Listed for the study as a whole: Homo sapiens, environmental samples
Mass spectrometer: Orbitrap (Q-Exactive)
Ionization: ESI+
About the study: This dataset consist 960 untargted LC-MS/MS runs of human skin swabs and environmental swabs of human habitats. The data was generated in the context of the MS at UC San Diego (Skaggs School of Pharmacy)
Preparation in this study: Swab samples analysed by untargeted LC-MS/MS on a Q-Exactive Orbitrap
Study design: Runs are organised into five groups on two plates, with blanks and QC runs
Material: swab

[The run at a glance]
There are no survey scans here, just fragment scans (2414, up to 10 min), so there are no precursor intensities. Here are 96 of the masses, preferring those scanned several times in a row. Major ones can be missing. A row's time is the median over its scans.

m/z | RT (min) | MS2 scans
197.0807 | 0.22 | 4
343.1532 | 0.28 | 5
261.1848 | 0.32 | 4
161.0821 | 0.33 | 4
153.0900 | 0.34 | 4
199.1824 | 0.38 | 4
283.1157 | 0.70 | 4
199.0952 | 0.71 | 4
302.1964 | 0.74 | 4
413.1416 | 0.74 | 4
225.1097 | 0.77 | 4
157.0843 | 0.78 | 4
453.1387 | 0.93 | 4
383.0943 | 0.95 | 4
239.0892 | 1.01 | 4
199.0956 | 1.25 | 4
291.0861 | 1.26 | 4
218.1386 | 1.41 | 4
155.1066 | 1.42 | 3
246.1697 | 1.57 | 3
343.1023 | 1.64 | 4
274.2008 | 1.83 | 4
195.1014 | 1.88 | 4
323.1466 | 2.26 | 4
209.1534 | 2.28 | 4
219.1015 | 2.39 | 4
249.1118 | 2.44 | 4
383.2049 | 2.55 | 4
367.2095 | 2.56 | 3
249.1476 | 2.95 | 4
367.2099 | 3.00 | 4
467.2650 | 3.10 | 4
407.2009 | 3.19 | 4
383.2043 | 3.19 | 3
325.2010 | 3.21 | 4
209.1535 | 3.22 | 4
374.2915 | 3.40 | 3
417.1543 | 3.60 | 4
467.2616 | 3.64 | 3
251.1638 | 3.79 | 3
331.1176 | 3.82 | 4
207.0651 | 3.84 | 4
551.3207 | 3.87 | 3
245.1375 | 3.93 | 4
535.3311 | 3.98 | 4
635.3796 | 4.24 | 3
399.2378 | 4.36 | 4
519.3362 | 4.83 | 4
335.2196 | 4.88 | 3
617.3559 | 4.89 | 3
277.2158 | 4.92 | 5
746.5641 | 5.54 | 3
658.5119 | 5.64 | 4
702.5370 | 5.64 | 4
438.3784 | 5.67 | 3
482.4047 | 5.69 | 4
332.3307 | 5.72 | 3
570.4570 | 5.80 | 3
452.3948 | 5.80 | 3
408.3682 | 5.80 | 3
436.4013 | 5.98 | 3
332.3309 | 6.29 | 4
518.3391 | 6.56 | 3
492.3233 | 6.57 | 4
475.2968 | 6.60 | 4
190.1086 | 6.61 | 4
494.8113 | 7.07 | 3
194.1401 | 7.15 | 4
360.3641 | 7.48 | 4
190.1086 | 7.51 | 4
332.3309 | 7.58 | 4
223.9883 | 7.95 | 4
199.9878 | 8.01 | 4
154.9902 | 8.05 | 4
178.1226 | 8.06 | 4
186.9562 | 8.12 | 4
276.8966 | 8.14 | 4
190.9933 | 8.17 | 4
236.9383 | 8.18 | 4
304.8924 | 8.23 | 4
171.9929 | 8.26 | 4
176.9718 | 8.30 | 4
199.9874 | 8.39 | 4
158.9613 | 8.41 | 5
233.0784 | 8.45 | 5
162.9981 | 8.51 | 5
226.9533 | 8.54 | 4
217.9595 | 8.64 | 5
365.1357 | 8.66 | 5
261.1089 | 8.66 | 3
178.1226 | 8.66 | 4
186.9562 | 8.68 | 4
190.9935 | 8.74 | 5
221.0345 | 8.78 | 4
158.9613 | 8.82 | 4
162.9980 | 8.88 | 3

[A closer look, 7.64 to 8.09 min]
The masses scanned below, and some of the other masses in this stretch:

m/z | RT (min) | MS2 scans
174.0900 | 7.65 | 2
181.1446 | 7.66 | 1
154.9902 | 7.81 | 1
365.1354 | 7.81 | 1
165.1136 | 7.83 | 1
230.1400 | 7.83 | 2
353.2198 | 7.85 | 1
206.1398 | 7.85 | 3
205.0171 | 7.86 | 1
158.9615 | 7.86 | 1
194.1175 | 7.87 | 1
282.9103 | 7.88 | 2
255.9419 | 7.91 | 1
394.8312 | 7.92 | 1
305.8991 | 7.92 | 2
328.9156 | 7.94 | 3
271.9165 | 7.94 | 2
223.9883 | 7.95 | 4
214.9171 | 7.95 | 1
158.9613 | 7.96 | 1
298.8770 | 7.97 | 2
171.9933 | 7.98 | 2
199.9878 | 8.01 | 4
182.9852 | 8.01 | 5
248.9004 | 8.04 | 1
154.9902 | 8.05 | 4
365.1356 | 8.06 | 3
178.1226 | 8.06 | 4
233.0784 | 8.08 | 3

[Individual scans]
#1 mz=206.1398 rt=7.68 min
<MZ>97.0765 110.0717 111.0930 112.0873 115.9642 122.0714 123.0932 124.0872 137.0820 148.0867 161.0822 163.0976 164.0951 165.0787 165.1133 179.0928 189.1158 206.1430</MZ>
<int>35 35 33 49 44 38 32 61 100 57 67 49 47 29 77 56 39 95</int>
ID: Formula candidates: C10H16N5+, score 0.78. If C10H16N5+: fragments: 165.1133 C8H13N4+, 163.0976 C8H11N4+, 161.0822 C8H9N4+, 148.0867 C8H10N3+, 137.0820 C6H9N4+, 124.0872 C6H10N3+, 122.0714 C6H8N3+, 112.0873 C5H10N3+, 110.0717 C5H8N3+, 97.0765 C5H9N2+. Neutral losses: C2H7N to 161.0822.

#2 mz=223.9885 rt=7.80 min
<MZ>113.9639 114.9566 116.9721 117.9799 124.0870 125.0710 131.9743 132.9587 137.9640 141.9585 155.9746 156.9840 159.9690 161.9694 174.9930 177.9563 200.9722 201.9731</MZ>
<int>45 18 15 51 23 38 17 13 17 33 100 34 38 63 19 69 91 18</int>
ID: Reads as inorganic or metal-containing ion.

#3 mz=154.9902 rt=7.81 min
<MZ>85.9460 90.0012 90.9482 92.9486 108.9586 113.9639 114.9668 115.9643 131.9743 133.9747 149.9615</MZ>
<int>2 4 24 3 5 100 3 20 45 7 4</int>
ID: Reads as inorganic or metal-containing ion.

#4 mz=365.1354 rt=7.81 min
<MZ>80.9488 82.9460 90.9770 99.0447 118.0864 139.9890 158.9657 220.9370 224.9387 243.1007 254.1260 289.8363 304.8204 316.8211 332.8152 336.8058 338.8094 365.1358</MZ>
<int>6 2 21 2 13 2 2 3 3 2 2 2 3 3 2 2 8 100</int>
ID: Tentative composition C20H22NaO5+. A better scan would help confirm this.

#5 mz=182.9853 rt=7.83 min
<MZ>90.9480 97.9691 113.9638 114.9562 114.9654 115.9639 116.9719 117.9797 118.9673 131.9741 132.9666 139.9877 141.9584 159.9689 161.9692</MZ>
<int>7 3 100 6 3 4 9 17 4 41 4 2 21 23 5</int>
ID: Reads as inorganic or metal-containing ion.

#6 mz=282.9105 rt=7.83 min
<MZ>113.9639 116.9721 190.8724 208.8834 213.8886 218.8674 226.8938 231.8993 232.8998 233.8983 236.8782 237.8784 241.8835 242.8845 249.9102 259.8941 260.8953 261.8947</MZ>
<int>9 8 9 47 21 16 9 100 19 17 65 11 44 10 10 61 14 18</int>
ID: Reads as inorganic or metal-containing ion.

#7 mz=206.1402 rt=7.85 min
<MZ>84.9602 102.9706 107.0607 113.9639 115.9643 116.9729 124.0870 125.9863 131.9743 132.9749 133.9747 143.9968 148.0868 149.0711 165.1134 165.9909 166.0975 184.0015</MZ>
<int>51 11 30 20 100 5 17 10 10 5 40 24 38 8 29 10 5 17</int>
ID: Composition C10H16N5+; not identified further. A better scan would help confirm this. Much of the strong signal is not assigned to this ion.

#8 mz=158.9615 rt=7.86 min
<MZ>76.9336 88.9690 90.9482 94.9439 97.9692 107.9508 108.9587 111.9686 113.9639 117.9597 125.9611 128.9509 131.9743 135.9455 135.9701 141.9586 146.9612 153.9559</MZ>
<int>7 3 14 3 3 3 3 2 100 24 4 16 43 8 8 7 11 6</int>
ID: Reads as salt cluster ion.

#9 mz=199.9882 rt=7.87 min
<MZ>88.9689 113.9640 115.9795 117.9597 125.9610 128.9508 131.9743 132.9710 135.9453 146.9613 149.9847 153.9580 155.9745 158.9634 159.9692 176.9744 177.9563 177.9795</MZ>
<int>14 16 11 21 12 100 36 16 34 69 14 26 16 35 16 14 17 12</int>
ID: Reads as inorganic or metal-containing ion.

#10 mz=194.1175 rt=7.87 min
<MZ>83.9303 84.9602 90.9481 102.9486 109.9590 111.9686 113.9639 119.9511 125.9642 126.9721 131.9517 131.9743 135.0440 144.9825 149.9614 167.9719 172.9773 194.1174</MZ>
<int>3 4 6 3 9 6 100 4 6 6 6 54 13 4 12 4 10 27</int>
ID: Tentative composition C11H16NO2+. Much of the strong signal is not assigned to this ion.

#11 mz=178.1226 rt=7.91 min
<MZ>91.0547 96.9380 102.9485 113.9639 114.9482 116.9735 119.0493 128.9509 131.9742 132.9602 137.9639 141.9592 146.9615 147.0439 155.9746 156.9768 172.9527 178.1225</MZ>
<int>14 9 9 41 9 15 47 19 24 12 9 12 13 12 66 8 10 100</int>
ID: Tentative composition C11H16NO+. Much of the strong signal is not assigned to this ion.

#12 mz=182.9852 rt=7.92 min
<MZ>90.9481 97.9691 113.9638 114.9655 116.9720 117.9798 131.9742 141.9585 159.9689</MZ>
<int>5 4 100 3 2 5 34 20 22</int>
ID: Reads as inorganic or metal-containing ion.

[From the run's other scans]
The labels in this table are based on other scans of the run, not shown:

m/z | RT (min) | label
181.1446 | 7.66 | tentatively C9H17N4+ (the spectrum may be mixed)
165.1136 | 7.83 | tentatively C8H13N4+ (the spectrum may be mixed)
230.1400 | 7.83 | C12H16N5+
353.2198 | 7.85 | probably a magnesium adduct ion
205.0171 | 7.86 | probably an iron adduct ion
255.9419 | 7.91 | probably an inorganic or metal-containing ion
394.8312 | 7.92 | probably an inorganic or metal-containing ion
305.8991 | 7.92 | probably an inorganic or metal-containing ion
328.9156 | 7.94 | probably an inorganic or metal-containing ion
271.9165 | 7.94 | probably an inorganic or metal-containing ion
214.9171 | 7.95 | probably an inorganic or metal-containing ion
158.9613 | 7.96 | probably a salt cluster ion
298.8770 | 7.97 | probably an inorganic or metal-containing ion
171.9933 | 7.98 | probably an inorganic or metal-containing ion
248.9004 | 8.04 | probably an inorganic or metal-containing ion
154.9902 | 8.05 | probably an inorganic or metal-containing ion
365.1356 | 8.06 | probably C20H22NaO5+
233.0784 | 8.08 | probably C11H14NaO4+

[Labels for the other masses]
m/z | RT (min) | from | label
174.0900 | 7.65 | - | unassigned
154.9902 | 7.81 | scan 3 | probably an inorganic or metal-containing ion
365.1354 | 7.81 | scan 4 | tentatively C20H22NaO5+
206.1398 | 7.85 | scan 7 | probably C10H16N5+ (the spectrum may be mixed)
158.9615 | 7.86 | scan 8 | probably a salt cluster ion
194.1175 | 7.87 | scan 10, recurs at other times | tentatively C11H16NO2+ (the spectrum may be mixed) (perhaps background, or a peak's tail)
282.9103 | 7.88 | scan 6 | probably an inorganic or metal-containing ion
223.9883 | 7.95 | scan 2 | probably an inorganic or metal-containing ion
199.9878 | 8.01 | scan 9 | probably an inorganic or metal-containing ion
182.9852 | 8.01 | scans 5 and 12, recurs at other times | probably an inorganic or metal-containing ion (perhaps background, or a peak's tail)
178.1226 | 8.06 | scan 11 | tentatively C11H16NO+ (the spectrum may be mixed)